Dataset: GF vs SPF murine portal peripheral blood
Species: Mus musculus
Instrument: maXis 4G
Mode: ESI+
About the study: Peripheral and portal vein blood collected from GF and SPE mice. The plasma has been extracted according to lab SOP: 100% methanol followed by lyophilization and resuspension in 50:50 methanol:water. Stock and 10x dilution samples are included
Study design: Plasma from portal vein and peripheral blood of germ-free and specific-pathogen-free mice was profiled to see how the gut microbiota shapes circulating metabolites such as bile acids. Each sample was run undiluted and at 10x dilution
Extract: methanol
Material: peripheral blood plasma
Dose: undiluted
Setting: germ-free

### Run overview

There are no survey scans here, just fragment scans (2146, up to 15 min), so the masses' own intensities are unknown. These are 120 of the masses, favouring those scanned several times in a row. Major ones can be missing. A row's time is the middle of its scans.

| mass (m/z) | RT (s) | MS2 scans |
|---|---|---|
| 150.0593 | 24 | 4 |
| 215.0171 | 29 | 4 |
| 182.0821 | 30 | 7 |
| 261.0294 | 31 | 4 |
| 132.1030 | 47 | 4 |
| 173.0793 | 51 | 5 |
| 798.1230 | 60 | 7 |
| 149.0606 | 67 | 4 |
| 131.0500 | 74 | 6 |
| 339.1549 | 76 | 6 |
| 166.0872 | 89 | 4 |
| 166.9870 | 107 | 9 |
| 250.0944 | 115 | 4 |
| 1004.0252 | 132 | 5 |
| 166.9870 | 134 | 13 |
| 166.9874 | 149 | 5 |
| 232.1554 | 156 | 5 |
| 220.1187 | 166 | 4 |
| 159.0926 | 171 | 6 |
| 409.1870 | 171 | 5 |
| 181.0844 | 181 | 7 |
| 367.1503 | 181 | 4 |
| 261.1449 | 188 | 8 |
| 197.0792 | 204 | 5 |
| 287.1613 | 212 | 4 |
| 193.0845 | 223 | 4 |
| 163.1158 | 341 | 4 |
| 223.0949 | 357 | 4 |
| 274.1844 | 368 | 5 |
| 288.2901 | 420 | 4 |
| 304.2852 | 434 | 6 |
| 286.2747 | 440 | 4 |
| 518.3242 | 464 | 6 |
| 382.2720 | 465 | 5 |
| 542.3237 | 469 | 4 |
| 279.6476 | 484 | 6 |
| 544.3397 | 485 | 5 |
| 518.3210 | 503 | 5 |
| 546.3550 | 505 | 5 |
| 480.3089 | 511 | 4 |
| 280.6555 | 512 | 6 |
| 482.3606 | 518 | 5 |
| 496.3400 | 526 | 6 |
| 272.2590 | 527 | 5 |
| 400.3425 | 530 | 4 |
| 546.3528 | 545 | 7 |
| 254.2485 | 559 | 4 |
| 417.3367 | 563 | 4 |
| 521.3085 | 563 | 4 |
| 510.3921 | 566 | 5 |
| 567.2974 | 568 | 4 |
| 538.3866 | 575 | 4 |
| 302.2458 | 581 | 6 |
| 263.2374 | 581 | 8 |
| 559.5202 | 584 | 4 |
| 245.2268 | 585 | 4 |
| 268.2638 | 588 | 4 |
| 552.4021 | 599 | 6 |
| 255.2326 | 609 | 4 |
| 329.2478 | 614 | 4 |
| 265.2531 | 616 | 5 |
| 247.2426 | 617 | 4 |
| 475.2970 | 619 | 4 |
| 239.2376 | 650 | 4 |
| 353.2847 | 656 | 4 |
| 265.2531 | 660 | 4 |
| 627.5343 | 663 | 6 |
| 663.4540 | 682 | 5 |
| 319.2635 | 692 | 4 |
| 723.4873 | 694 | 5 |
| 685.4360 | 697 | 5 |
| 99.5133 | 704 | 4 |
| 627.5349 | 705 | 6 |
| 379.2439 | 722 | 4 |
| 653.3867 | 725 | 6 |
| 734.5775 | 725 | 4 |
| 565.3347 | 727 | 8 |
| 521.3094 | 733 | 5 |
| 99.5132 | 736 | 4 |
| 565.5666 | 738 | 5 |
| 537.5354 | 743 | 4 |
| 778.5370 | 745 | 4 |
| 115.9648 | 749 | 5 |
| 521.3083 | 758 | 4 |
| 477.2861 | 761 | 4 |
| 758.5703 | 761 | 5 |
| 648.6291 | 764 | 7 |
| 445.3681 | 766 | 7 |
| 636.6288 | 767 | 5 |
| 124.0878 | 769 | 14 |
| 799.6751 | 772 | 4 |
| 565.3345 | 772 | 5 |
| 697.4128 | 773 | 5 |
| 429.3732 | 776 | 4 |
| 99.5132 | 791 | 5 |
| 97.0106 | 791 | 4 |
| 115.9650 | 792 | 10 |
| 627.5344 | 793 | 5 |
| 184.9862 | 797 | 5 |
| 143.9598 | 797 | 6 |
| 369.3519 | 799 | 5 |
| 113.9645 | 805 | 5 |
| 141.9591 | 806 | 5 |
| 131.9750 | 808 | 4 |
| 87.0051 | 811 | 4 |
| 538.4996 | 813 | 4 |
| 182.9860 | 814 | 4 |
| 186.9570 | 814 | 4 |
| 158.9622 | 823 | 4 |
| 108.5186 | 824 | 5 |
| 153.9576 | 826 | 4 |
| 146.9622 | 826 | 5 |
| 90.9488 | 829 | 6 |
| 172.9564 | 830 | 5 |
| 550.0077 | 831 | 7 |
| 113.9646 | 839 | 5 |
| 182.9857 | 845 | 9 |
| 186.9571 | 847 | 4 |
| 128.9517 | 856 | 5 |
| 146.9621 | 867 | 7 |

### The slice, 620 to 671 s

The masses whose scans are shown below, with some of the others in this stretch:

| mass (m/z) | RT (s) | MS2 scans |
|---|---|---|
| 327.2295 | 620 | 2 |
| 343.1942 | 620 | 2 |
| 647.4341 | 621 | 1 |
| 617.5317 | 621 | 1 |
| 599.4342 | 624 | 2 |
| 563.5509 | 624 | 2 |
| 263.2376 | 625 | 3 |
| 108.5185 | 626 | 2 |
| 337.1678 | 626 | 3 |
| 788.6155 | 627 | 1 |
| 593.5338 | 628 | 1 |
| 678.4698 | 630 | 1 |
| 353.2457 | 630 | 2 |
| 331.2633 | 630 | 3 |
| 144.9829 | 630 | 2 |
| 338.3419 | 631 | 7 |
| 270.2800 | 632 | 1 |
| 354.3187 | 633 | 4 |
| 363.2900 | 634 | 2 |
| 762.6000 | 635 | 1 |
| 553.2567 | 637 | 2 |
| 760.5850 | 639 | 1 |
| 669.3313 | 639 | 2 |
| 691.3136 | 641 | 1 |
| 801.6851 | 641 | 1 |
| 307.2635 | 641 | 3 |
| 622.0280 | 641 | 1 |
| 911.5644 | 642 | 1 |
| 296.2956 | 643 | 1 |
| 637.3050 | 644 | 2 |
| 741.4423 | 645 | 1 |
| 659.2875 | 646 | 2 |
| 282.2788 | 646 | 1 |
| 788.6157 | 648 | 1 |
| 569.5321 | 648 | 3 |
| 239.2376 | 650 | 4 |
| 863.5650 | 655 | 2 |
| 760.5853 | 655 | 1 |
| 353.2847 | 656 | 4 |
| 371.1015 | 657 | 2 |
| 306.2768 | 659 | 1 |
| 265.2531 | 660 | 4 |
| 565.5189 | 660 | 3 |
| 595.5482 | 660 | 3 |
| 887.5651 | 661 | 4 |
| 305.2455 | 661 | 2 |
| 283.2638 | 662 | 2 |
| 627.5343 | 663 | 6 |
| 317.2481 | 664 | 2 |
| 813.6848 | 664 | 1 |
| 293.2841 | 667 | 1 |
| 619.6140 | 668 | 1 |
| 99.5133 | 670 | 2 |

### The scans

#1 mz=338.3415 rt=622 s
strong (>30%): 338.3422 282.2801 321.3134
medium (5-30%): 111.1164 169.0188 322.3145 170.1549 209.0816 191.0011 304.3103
Ion formula probably C22H44NO+.

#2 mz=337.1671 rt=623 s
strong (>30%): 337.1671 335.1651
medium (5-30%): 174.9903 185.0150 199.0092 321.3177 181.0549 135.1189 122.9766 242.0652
Fragments with one fitting formula: 135.1189 C10H15+.

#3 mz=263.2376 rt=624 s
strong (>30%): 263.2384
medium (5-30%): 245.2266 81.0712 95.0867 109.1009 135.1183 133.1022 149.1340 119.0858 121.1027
The ion is C18H31O+. (p = 1.00).
Fragment ions:
  m/z 81.0712 C6H9+
  m/z 95.0867 C7H11+
  m/z 109.1009 C8H13+
  m/z 119.0858 C9H11+
  m/z 121.1027 C9H13+
  m/z 133.1022 C10H13+
  m/z 135.1183 C10H15+
  m/z 149.1340 C11H17+
  m/z 245.2266 C18H29+ (loss of H2O)
  m/z 263.2384 C18H31O+ (precursor)

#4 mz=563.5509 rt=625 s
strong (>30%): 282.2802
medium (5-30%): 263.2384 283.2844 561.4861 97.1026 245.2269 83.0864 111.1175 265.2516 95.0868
The ion is C36H71N2O2+. (p = 0.93).
Fragment ions:
  m/z 83.0864 C6H11+
  m/z 95.0868 C7H11+
  m/z 97.1026 C7H13+
  m/z 111.1175 C8H15+
  m/z 245.2269 C18H29+
  m/z 263.2384 C18H31O+
  m/z 265.2516 C18H33O+
  m/z 282.2802 C18H36NO+

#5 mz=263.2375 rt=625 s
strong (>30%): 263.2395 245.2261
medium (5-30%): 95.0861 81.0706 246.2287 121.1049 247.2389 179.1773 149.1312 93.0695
C18H31O+; most likely C18H32O2 as [M+H-H2O]+. No structure assigned. (p = 0.79).
Fragment ions:
  m/z 81.0706 C6H9+
  m/z 93.0695 C7H9+
  m/z 95.0861 C7H11+
  m/z 245.2261 C18H29+ (loss of H2O)
  m/z 263.2395 C18H31O+ (precursor)

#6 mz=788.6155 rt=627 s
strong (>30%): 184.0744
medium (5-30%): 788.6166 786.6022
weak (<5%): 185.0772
PC 36:1, C44H86NO8P, [M+H]+; phosphatidylcholine by its class-specific fragments.
Fragment ions:
  m/z 184.0744 C5H15NO4P+
  m/z 788.6166 C44H87NO8P+ (precursor)

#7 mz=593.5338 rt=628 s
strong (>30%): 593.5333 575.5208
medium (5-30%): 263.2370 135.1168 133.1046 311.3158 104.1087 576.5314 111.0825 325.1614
Fragments with one fitting formula: 111.0825 C7H11O+, 104.1087 C5H14NO+.

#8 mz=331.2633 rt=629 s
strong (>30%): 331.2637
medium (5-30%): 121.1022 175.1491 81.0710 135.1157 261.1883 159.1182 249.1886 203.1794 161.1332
A weak lead: FA 22:5, C22H34O2, [M+H]+. (p = 0.69).
Fragment ions:
  m/z 81.0710 C6H9+
  m/z 121.1022 C9H13+
  m/z 159.1182 C12H15+
  m/z 161.1332 C12H17+
  m/z 175.1491 C13H19+
  m/z 203.1794 C15H23+
  m/z 249.1886 C16H25O2+ (loss of C6H10)
  m/z 261.1883 C17H25O2+ (loss of C5H10)

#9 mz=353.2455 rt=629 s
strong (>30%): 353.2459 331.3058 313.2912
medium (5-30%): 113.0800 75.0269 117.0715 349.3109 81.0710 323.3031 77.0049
Elutes with scan 8, and together they fit one molecule, C22H34O2, as [M+H]+ there and [M+Na]+ here. The ion is then C22H34NaO2+.

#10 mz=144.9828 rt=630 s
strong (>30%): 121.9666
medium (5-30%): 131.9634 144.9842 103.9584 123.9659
Likely inorganic or metal-containing ion. This scan alone may not settle the call. (p = 0.59)

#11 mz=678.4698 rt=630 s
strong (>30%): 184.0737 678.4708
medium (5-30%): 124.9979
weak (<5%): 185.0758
C35H69NO9P+; most likely C35H68NO9P as [M+H]+. No structure assigned. (p = 0.75).
Fragment ions:
  m/z 184.0737 C5H15NO4P+
  m/z 678.4708 C35H69NO9P+ (precursor)

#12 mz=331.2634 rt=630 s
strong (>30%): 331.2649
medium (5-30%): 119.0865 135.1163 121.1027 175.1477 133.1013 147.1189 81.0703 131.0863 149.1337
The ion is C22H35O2+. (p = 1.00).
Fragment ions:
  m/z 81.0703 C6H9+
  m/z 119.0865 C9H11+
  m/z 121.1027 C9H13+
  m/z 131.0863 C10H11+
  m/z 133.1013 C10H13+
  m/z 135.1163 C10H15+
  m/z 147.1189 C11H15+
  m/z 149.1337 C11H17+
  m/z 175.1477 C13H19+
  m/z 331.2649 C22H35O2+ (precursor)

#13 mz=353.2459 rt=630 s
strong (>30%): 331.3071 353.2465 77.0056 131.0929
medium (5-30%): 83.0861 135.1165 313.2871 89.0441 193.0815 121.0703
Comes out with scan 8, and together they fit one molecule, C22H34O2, as [M+H]+ there and [M+Na]+ here. That would make the ion C22H34NaO2+.

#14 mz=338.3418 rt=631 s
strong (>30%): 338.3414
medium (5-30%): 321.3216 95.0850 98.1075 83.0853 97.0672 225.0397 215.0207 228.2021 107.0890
Ion formula probably C22H44NO+. This scan alone may not settle the call.

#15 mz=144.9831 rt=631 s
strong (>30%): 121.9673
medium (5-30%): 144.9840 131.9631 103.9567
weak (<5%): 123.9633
Likely inorganic or metal-containing ion. This scan alone may not settle the call. (p = 0.56)

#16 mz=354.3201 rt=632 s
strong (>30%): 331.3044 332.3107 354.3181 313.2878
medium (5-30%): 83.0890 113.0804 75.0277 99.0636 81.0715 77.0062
Fragments with one fitting formula: 81.0715 C6H9+.

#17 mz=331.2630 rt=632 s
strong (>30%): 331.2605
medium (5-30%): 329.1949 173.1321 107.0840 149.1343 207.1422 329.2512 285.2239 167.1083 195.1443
Precursor loses C2H6O to 285.2239. Fragments with one fitting formula: 149.1343 C11H17+.

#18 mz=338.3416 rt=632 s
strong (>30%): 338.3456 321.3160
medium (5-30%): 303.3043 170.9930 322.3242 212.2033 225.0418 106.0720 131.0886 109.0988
Ion formula probably C22H44NO+.

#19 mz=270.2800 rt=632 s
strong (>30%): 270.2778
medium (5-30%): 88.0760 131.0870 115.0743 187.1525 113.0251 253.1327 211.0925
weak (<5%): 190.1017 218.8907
Fragments with one fitting formula: 88.0760 C4H10NO+.

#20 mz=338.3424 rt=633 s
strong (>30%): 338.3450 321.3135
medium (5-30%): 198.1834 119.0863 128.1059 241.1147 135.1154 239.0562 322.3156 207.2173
Ion formula probably C22H44NO+.

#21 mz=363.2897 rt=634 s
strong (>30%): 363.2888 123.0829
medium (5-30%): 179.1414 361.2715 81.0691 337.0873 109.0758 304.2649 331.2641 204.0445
Ion formula probably C23H39O3+. This scan alone may not settle the call.

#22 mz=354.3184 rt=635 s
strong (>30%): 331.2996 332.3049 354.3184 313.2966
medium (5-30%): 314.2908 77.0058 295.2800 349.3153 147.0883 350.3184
Unknown.

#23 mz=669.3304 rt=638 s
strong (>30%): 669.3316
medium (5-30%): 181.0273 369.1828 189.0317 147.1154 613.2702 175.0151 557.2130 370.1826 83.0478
Precursor loses C4H8 to 613.2702.

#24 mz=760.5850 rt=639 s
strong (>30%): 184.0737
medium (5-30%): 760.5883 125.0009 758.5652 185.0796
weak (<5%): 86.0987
PC 34:1, C42H82NO8P, [M+H]+; phosphatidylcholine by its class-specific fragments.
Fragment ions:
  m/z 125.0009 C2H6O4P+
  m/z 184.0737 C5H15NO4P+
  m/z 760.5883 C42H83NO8P+ (precursor)

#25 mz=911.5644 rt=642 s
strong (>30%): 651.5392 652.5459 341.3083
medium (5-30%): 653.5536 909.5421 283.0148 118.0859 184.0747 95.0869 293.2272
Likely the lipid PI 40:6 (C49H83O13P, [M+H]+). (p = 0.74).
Fragment ions:
  m/z 95.0869 C7H11+
  m/z 283.0148 C15H8O4P+
  m/z 341.3083 C21H41O3+

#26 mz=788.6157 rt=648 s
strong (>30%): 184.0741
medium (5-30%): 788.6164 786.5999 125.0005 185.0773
phosphatidylcholine; PC 36:1; C44H86NO8P; [M+H]+.
Fragment ions:
  m/z 125.0005 C2H6O4P+
  m/z 184.0741 C5H15NO4P+
  m/z 788.6164 C44H87NO8P+ (precursor)

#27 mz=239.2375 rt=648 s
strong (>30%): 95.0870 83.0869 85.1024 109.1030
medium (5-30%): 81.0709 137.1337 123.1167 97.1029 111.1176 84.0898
The ion is C16H31O+. (p = 1.00).
Fragment ions:
  m/z 81.0709 C6H9+
  m/z 83.0869 C6H11+
  m/z 85.1024 C6H13+
  m/z 95.0870 C7H11+
  m/z 97.1029 C7H13+
  m/z 109.1030 C8H13+
  m/z 111.1176 C8H15+
  m/z 123.1167 C9H15+
  m/z 137.1337 C10H17+

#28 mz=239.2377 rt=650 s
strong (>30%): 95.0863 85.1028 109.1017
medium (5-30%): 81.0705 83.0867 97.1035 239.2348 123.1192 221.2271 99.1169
The ion is C16H31O+. (p = 1.00). Likely class: Fatty Acyls.
Fragment ions:
  m/z 81.0705 C6H9+
  m/z 83.0867 C6H11+
  m/z 85.1028 C6H13+
  m/z 95.0863 C7H11+
  m/z 99.1169 C7H15+
  m/z 109.1017 C8H13+
  m/z 221.2271 C16H29+ (loss of H2O)

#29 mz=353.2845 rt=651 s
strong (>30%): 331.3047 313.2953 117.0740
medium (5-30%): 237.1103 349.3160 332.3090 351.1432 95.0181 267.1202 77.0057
No annotation.

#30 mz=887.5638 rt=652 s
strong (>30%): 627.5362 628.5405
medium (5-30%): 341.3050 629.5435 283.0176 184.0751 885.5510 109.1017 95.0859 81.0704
C47H84O13P+; most likely C47H83O13P as [M+H]+. No structure assigned. (p = 0.93). Likely class: Glycerophospholipids.
Fragment ions:
  m/z 81.0704 C6H9+
  m/z 95.0859 C7H11+
  m/z 109.1017 C8H13+
  m/z 283.0176 C15H8O4P+
  m/z 341.3050 C21H41O3+
  m/z 627.5362 C41H71O4+

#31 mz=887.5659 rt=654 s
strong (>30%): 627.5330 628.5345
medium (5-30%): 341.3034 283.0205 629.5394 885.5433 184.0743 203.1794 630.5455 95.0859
C47H84O13P+; most likely C47H83O13P as [M+H]+. No structure assigned. (p = 0.95). Likely class: Glycerophospholipids.
Fragment ions:
  m/z 95.0859 C7H11+
  m/z 203.1794 C15H23+
  m/z 283.0205 C8H12O9P+

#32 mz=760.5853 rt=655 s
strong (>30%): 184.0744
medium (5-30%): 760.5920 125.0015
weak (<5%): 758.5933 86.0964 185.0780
phosphatidylcholine; PC 34:1; C42H82NO8P; [M+H]+.
Fragment ions:
  m/z 86.0964 C5H12N+
  m/z 125.0015 C2H6O4P+
  m/z 184.0744 C5H15NO4P+
  m/z 760.5920 C42H83NO8P+ (precursor)

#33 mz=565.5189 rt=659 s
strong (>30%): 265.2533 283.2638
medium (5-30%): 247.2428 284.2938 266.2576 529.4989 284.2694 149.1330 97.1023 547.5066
The ion is C36H69O4+. (p = 1.00).
Fragment ions:
  m/z 97.1023 C7H13+
  m/z 149.1330 C11H17+
  m/z 247.2428 C18H31+
  m/z 265.2533 C18H33O+
  m/z 283.2638 C18H35O2+
  m/z 529.4989 C36H65O2+ (loss of 2 H2O)
  m/z 547.5066 C36H67O3+ (loss of H2O)

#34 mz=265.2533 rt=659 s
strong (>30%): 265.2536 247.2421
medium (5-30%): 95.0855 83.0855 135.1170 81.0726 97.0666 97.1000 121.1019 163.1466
The ion is C18H33O+. (p = 1.00).
Fragment ions:
  m/z 83.0855 C6H11+
  m/z 95.0855 C7H11+
  m/z 97.0666 C6H9O+
  m/z 121.1019 C9H13+
  m/z 135.1170 C10H15+
  m/z 247.2421 C18H31+ (loss of H2O)
  m/z 265.2536 C18H33O+ (precursor)

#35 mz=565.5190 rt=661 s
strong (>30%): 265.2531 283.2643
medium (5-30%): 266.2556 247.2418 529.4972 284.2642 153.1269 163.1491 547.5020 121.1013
The ion is C36H69O4+. (p = 1.00). Likely class: Fatty Acyls.
Fragment ions:
  m/z 121.1013 C9H13+
  m/z 153.1269 C10H17O+
  m/z 163.1491 C12H19+
  m/z 247.2418 C18H31+
  m/z 265.2531 C18H33O+
  m/z 283.2643 C18H35O2+
  m/z 529.4972 C36H65O2+ (loss of 2 H2O)

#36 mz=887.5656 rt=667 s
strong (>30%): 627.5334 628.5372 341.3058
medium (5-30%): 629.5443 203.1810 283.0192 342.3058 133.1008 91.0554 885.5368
C47H84O13P+; most likely C47H83O13P as [M+H]+. No structure assigned. (p = 0.97).
Fragment ions:
  m/z 91.0554 C7H7+
  m/z 133.1008 C10H13+
  m/z 203.1810 C15H23+
  m/z 283.0192 C15H8O4P+
  m/z 341.3058 C21H41O3+

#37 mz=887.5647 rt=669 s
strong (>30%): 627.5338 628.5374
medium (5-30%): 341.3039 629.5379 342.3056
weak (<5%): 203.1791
C47H84O13P+; most likely C47H83O13P as [M+H]+. No structure assigned. (p = 0.98).
Fragment ions:
  m/z 203.1791 C15H23+
  m/z 341.3039 C21H41O3+

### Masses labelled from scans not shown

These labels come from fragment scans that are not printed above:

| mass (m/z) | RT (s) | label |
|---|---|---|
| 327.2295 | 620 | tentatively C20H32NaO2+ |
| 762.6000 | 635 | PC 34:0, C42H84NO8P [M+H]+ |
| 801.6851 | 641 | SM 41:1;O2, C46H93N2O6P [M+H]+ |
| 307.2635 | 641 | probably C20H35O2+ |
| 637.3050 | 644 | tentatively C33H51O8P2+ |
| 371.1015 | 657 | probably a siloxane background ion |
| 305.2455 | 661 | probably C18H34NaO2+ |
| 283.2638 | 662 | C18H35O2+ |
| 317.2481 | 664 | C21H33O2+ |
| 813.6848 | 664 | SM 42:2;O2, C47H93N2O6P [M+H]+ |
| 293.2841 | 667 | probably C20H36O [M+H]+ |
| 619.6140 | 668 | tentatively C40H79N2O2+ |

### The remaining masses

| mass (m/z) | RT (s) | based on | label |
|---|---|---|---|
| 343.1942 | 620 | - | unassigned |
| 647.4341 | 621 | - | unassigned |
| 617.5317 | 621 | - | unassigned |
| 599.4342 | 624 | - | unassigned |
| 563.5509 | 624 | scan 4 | C36H71N2O2+ |
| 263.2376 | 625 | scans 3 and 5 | probably C18H32O2 [M+H-H2O]+ |
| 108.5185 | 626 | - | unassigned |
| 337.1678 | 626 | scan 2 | unassigned |
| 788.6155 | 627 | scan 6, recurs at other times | PC 36:1, C44H86NO8P [M+H]+ (perhaps background, or a peak's tail) |
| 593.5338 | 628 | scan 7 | unassigned |
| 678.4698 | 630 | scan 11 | probably C35H68NO9P [M+H]+ |
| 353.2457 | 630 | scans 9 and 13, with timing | probably [M+Na]+ of the molecule that gives 331.2633 (tentatively FA 22:5) |
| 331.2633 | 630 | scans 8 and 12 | tentatively FA 22:5, C22H34O2 [M+H]+ |
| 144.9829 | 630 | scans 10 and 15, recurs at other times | probably an inorganic or metal-containing ion (perhaps background, or a peak's tail) |
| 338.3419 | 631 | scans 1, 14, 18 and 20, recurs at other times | tentatively C22H44NO+ (perhaps background, or a peak's tail) |
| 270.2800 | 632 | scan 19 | unassigned |
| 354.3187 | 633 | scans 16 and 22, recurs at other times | unassigned (perhaps background, or a peak's tail) |
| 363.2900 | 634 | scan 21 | tentatively C23H39O3+ |
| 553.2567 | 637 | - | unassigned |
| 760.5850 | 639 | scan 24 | PC 34:1, C42H82NO8P [M+H]+ |
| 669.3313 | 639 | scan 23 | unassigned |
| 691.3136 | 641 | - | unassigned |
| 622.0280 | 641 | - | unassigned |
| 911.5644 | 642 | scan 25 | likely PI 40:6, C49H83O13P [M+H]+ |
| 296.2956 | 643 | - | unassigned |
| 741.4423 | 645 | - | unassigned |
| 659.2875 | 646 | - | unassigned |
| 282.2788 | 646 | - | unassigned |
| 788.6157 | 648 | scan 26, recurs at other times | PC 36:1, C44H86NO8P [M+H]+ (perhaps background, or a peak's tail) |
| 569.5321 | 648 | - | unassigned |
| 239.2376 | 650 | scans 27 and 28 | C16H31O+ |
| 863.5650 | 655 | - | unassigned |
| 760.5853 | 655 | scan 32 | PC 34:1, C42H82NO8P [M+H]+ |
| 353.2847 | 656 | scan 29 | unassigned |
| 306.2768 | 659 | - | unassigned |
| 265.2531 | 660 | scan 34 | C18H33O+ |
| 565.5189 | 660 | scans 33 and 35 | C36H69O4+ |
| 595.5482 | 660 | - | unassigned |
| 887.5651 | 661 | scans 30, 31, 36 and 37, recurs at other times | probably C47H83O13P [M+H]+ (perhaps background, or a peak's tail) |
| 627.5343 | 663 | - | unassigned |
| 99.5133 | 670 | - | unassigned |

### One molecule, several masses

- At 630 s, 2 masses probably come from one molecule, tentatively FA 22:5 (C22H34O2): 331.2633 [M+H]+ and 353.2457 [M+Na]+.